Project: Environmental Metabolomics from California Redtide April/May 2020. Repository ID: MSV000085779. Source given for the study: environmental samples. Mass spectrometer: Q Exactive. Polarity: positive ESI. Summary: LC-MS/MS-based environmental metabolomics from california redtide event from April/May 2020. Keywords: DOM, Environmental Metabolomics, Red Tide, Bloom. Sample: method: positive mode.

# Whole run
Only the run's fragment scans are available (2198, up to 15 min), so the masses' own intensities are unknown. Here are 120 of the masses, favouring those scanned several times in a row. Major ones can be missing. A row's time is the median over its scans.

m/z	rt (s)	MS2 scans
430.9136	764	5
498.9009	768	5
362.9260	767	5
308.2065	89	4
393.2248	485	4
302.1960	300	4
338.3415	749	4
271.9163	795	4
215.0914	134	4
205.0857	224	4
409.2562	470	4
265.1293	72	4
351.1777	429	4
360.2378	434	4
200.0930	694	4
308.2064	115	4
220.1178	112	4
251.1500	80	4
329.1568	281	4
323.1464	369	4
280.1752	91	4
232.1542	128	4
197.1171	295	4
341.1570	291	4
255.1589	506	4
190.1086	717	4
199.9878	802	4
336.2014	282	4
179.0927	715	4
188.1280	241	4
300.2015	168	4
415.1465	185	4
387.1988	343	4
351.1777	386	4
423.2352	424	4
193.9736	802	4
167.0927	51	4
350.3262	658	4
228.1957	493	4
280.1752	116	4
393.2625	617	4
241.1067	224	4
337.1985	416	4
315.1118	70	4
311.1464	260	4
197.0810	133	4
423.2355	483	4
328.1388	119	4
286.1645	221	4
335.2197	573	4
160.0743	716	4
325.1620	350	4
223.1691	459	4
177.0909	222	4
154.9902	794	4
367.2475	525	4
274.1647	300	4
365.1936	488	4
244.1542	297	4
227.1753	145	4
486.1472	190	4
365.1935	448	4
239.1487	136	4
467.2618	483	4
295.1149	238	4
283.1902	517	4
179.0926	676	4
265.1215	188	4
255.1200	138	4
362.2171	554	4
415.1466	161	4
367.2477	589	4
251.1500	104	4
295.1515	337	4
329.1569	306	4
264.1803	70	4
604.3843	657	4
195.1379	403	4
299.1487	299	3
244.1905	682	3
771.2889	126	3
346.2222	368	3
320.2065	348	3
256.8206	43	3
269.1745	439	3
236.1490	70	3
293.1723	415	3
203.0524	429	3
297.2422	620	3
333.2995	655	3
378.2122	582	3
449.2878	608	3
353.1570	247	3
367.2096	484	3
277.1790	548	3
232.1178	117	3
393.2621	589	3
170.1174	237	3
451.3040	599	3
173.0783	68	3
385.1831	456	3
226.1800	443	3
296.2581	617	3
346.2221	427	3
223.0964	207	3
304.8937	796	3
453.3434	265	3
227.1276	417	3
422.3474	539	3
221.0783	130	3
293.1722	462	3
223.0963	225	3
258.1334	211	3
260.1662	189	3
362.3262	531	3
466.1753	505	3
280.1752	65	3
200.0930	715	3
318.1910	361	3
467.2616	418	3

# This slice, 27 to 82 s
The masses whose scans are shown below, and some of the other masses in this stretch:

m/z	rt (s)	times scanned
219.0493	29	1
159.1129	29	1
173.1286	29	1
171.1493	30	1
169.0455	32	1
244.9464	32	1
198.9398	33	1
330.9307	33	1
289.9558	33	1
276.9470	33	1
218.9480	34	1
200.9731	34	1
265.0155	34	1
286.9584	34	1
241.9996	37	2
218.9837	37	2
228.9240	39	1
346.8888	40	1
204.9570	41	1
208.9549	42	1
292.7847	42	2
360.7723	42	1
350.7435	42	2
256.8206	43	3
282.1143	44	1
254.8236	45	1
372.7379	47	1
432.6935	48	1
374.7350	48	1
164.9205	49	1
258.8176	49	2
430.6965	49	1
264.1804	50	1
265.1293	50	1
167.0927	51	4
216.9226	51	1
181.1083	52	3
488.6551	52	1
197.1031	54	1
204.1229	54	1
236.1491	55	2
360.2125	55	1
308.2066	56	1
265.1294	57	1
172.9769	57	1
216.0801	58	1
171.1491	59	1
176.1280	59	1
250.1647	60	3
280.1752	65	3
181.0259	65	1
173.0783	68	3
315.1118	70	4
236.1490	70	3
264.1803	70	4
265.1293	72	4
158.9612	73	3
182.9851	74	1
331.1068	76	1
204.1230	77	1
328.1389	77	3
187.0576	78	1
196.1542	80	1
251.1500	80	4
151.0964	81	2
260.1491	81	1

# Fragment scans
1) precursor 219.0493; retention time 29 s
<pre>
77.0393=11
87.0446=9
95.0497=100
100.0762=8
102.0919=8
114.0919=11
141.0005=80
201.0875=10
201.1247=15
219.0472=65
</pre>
Low-mass fragments fit 95.0497 C6H7O+, 87.0446 C4H7O2+. No confident formula. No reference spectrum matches.

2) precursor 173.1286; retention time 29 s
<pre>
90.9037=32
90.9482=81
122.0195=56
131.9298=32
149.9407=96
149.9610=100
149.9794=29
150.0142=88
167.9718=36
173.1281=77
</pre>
Tentative composition C8H17N2O2+. The call may need more than this one scan. Some main peaks are unassigned, so the spectrum may be mixed.

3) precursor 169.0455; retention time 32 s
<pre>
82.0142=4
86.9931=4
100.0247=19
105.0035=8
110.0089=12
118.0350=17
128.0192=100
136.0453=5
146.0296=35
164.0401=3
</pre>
Reads as magnesium adduct ion (MgC5H9N2O3+).

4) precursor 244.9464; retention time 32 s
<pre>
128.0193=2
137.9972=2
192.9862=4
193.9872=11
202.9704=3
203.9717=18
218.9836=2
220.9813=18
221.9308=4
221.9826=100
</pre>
Likely inorganic or metal-containing ion.

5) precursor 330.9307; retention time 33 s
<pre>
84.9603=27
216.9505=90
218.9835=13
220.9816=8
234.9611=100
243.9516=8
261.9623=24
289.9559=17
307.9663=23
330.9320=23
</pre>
Likely inorganic or metal-containing ion.

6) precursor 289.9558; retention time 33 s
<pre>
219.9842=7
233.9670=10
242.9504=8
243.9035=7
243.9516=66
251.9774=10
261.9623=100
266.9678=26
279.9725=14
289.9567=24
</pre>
Likely inorganic or metal-containing ion.

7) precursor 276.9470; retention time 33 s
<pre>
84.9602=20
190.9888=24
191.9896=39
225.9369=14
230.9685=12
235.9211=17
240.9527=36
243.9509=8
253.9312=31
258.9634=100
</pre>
Likely inorganic or metal-containing ion.

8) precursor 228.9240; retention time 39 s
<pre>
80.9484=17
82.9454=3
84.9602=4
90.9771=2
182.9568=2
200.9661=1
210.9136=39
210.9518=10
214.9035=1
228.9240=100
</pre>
Likely inorganic or metal-containing ion.

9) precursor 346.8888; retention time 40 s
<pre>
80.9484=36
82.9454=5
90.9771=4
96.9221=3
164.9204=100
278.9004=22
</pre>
Likely inorganic or metal-containing ion.

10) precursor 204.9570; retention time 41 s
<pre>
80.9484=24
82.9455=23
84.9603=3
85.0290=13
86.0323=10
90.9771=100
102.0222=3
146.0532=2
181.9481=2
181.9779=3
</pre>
Likely inorganic or metal-containing ion.

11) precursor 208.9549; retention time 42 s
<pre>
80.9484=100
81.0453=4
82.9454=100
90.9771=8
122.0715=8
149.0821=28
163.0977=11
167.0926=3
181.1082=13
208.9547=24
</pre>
Likely inorganic or metal-containing ion.

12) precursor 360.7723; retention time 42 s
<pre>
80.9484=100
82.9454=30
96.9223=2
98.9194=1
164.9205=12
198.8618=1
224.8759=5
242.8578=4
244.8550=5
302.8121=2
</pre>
Likely inorganic or metal-containing ion.

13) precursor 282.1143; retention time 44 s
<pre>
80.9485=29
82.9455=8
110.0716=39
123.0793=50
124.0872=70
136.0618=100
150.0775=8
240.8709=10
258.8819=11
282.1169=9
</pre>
Low-mass fragments fit 150.0775 C6H8N5+, 136.0618 C5H6N5+. No confident formula. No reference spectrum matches.

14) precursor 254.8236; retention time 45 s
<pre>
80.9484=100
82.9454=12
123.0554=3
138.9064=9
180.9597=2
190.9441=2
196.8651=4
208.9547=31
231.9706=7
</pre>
Likely inorganic or metal-containing ion.

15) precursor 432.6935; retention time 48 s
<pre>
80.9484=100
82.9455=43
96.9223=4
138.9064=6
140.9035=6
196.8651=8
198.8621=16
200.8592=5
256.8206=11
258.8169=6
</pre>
Likely inorganic or metal-containing ion.

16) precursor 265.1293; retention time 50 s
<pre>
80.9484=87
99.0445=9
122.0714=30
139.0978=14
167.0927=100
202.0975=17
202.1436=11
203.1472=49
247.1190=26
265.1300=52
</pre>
Ion C12H17N4O3+, likely [M+H]+ of C12H16N4O3; structure open.
Assigned peaks:
  265.1300 C12H17N4O3+ (precursor)
  247.1190 C12H15N4O2+ loss of H2O
  202.0975 C11H12N3O+ loss of CH5NO2
  167.0927 C7H11N4O+ loss of C5H6O2
  139.0978 C6H11N4+
  122.0714 C6H8N3+
  99.0445 C5H7O2+

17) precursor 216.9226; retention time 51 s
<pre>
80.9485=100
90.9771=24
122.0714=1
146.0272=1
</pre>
Likely inorganic or metal-containing ion.

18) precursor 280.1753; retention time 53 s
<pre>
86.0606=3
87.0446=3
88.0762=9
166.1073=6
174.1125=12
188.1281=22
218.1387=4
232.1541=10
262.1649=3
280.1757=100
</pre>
Composition C12H26NO6+; not identified further.
Assigned peaks:
  280.1757 C12H26NO6+ (precursor)
  262.1649 C12H24NO5+ loss of H2O
  232.1541 C11H22NO4+ loss of CH4O2
  218.1387 C10H20NO4+ loss of C2H6O2
  188.1281 C9H18NO3+ loss of C3H8O3
  174.1125 C8H16NO3+
  166.1073 C6H16NO4+
  88.0762 C4H10NO+
  87.0446 C4H7O2+
  86.0606 C4H8NO+

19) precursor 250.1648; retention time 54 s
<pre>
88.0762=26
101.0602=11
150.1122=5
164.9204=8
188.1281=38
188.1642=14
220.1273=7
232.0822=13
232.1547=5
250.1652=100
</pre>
Ion C11H24NO5+, likely [M+H]+ of C11H23NO5; structure open.
Assigned peaks:
  250.1652 C11H24NO5+ (precursor)
  232.1547 C11H22NO4+ loss of H2O
  188.1642 C10H22NO2+ loss of CH2O3
  188.1281 C9H18NO3+ loss of C2H6O2
  150.1122 C6H16NO3+
  101.0602 C5H9O2+
  88.0762 C4H10NO+

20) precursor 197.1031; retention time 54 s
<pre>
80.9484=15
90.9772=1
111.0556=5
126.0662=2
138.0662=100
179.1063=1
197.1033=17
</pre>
Ion C8H13N4O2+, likely [M+H]+ of C8H12N4O2; structure open.
Assigned peaks:
  197.1033 C8H13N4O2+ (precursor)
  138.0662 C6H8N3O+ loss of C2H5NO
  111.0556 C5H7N2O+ loss of C3H6N2O

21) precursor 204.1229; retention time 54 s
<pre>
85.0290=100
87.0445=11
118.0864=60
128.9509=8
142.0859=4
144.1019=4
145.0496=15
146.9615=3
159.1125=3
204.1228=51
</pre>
Composition C9H18NO4+; not identified further.
Assigned peaks:
  204.1228 C9H18NO4+ (precursor)
  145.0496 C6H9O4+ loss of C3H9N
  144.1019 C7H14NO2+ loss of C2H4O2
  118.0864 C5H12NO2+ loss of C4H6O2
  87.0445 C4H7O2+
  85.0290 C4H5O2+

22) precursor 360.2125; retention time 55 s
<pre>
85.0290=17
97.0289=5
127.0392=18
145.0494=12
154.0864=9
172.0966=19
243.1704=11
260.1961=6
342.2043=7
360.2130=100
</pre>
Composition C16H30N3O6+; not identified further. Likely class: Carboxylic acids and derivatives.
Assigned peaks:
  360.2130 C16H30N3O6+ (precursor)
  243.1704 C12H23N2O3+
  172.0966 C8H14NO3+
  154.0864 C8H12NO2+
  145.0494 C6H9O4+
  127.0392 C6H7O3+
  97.0289 C5H5O2+
  85.0290 C4H5O2+

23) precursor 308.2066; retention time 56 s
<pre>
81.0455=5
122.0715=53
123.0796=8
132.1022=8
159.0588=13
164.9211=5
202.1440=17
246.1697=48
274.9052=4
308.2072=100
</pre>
Tentative composition C14H30NO6+.

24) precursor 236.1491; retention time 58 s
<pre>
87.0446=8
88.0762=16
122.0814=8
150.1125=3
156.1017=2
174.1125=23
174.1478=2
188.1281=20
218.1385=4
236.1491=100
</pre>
Composition C10H22NO5+; not identified further.
Assigned peaks:
  236.1491 C10H22NO5+ (precursor)
  218.1385 C10H20NO4+ loss of H2O
  188.1281 C9H18NO3+ loss of CH4O2
  174.1125 C8H16NO3+ loss of C2H6O2
  156.1017 C8H14NO2+
  150.1125 C6H16NO3+ loss of C4H6O2
  122.0814 C4H12NO3+
  88.0762 C4H10NO+
  87.0446 C4H7O2+

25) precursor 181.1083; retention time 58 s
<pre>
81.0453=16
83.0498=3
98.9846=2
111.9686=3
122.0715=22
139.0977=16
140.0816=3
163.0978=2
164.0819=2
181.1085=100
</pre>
Composition C8H13N4O+; not identified further. Likely class: Diazines.
Assigned peaks:
  181.1085 C8H13N4O+ (precursor)
  164.0819 C8H10N3O+ loss of NH3
  163.0978 C8H11N4+ loss of H2O
  140.0816 C6H10N3O+ loss of C2H3N
  139.0977 C6H11N4+ loss of C2H2O
  122.0715 C6H8N3+ loss of C2H5NO
  81.0453 C4H5N2+

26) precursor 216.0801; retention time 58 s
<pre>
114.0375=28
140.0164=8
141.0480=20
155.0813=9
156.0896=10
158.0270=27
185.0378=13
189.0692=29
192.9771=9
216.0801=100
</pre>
Tentative composition C8H14N3O2S+. The call may need more than this one scan.
Assigned peaks:
  216.0801 C8H14N3O2S+ (precursor)
  189.0692 C7H13N2O2S+ loss of HCN
  185.0378 C7H9N2O2S+ loss of CH5N
  158.0270 C6H8NO2S+ loss of C2H6N2
  155.0813 C7H11N2O2+ loss of CH3NS
  141.0480 C6H9N2S+ loss of C2H5NO2
  140.0164 C6H6NOS+ loss of C2H8N2O
  114.0375 C5H8NS+
Possible structures for C8H13N3O2S [M+H]+ (probability):
  Ovothiol B, CNC(Cc1c(S)ncn1C)C(=O)O, p=0.47
  something else, p=0.53

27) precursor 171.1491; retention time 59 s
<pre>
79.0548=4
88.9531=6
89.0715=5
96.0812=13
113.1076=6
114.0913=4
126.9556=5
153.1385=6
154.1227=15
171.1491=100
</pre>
Ion C9H19N2O+, likely [M+H]+ of C9H18N2O; structure open.
Assigned peaks:
  171.1491 C9H19N2O+ (precursor)
  154.1227 C9H16NO+ loss of NH3
  153.1385 C9H17N2+ loss of H2O
  114.0913 C6H12NO+ loss of C3H7N
  113.1076 C6H13N2+ loss of C3H6O
  96.0812 C6H10N+ loss of C3H9NO
  89.0715 C3H9N2O+ loss of C6H10
  79.0548 C6H7+

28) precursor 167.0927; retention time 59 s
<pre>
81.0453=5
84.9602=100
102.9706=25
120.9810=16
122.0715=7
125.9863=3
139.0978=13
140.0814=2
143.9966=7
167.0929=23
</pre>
Tentative composition C7H11N4O+. Some main peaks are unassigned, so the spectrum may be mixed.

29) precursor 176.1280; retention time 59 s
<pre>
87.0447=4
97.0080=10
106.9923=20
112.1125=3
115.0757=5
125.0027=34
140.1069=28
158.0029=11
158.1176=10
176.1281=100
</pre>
Ion C8H18NO3+, likely [M+H]+ of C8H17NO3; structure open.

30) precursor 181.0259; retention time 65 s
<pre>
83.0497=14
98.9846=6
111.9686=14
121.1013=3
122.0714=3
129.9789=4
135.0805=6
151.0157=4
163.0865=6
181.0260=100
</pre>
Tentative composition C5H10O5P+. The call may need more than this one scan.

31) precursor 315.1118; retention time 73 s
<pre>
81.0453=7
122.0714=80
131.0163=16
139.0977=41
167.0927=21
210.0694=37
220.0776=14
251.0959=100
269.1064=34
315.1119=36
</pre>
Tentative composition C12H19N4O4S+.
Assigned peaks:
  315.1119 C12H19N4O4S+ (precursor)
  269.1064 C11H17N4O2S+ loss of CH2O2
  251.0959 C11H15N4OS+ loss of CH2O2 + H2O
  210.0694 C9H12N3OS+
  167.0927 C7H11N4O+
  139.0977 C6H11N4+
  131.0163 C5H7O2S+
  122.0714 C6H8N3+
  81.0453 C4H5N2+
Possible structures for C12H18N4O4S [M+H]+ (probability):
  CC(=C(CCO)S(=O)O)N(C=O)Cc1cnc(C)nc1N, p=0.12
  something else, p=0.88

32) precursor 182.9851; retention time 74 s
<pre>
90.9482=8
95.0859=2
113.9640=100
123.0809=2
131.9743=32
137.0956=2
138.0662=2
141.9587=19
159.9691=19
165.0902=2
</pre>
Likely inorganic or metal-containing ion.

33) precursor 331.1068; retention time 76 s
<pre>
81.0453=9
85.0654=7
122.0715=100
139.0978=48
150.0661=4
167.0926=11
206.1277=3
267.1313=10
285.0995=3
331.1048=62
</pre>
Low-mass fragments fit 167.0926 C7H11N4O+, 139.0978 C6H11N4+, 122.0715 C6H8N3+, 85.0654 C5H9O+, 81.0453 C4H5N2+. Tentative formulas, best first: C15H16ClN6O+, score 0.50; C12H19N4O5S+, score 0.46. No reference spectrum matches.

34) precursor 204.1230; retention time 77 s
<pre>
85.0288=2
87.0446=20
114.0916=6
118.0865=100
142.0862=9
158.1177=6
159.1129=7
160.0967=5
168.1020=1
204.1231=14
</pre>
Composition C9H18NO4+; not identified further. Likely class: Carboxylic acids and derivatives.
Assigned peaks:
  204.1231 C9H18NO4+ (precursor)
  160.0967 C7H14NO3+ loss of C2H4O
  158.1177 C8H16NO2+ loss of CH2O2
  142.0862 C7H12NO2+ loss of C2H6O2
  118.0865 C5H12NO2+ loss of C4H6O2
  114.0916 C6H12NO+ loss of C3H6O3
  87.0446 C4H7O2+

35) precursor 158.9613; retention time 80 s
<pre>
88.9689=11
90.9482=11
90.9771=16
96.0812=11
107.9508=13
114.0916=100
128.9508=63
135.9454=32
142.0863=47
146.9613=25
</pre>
Reads as iron adduct ion (FeC3H5NO3+).

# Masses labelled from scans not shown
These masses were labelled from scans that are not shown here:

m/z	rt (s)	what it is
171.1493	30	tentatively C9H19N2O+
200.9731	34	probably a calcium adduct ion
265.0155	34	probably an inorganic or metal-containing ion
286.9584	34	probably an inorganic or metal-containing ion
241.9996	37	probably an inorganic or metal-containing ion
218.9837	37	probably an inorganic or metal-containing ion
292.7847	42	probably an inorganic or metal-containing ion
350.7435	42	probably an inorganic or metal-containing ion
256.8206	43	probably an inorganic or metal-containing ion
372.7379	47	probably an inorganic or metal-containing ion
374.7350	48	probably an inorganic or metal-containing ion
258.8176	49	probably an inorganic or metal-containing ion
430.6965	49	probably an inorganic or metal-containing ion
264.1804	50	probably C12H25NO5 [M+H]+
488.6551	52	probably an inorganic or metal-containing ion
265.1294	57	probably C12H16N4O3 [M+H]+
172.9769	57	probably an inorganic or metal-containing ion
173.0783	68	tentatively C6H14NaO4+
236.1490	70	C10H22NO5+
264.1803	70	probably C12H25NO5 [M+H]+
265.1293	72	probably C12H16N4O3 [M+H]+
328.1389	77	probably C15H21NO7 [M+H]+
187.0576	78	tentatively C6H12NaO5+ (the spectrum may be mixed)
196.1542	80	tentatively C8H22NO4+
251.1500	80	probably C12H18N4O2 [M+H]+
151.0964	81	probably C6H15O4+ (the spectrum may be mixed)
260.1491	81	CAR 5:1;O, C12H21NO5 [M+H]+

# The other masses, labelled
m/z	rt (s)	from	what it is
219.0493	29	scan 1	no label
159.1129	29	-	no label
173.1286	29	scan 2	tentatively C8H17N2O2+ (the spectrum may be mixed)
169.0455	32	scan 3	probably a magnesium adduct ion
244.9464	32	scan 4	probably an inorganic or metal-containing ion
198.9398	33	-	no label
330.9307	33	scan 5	probably an inorganic or metal-containing ion
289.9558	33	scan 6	probably an inorganic or metal-containing ion
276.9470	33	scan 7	probably an inorganic or metal-containing ion
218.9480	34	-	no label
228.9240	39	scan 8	probably an inorganic or metal-containing ion
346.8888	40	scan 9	probably an inorganic or metal-containing ion
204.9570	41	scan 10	probably an inorganic or metal-containing ion
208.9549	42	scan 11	probably an inorganic or metal-containing ion
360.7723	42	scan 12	probably an inorganic or metal-containing ion
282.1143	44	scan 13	no label
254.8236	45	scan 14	probably an inorganic or metal-containing ion
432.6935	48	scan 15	probably an inorganic or metal-containing ion
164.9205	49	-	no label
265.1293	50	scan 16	probably C12H16N4O3 [M+H]+
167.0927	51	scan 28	tentatively C7H11N4O+ (the spectrum may be mixed)
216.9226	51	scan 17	probably an inorganic or metal-containing ion
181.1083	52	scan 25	C8H13N4O+
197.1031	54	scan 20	probably C8H12N4O2 [M+H]+
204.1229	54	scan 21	C9H18NO4+
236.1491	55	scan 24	C10H22NO5+
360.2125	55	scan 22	C16H30N3O6+
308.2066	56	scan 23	tentatively C14H30NO6+
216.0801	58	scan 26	tentatively C8H14N3O2S+
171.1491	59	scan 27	probably C9H18N2O [M+H]+
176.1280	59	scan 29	probably C8H17NO3 [M+H]+
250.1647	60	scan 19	probably C11H23NO5 [M+H]+
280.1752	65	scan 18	C12H26NO6+
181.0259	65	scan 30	tentatively C5H10O5P+
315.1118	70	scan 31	tentatively C12H19N4O4S+
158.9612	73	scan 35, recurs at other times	probably an iron adduct ion (perhaps background, or a peak's tail)
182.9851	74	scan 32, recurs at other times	probably an inorganic or metal-containing ion (perhaps background, or a peak's tail)
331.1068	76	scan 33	no label
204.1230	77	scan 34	C9H18NO4+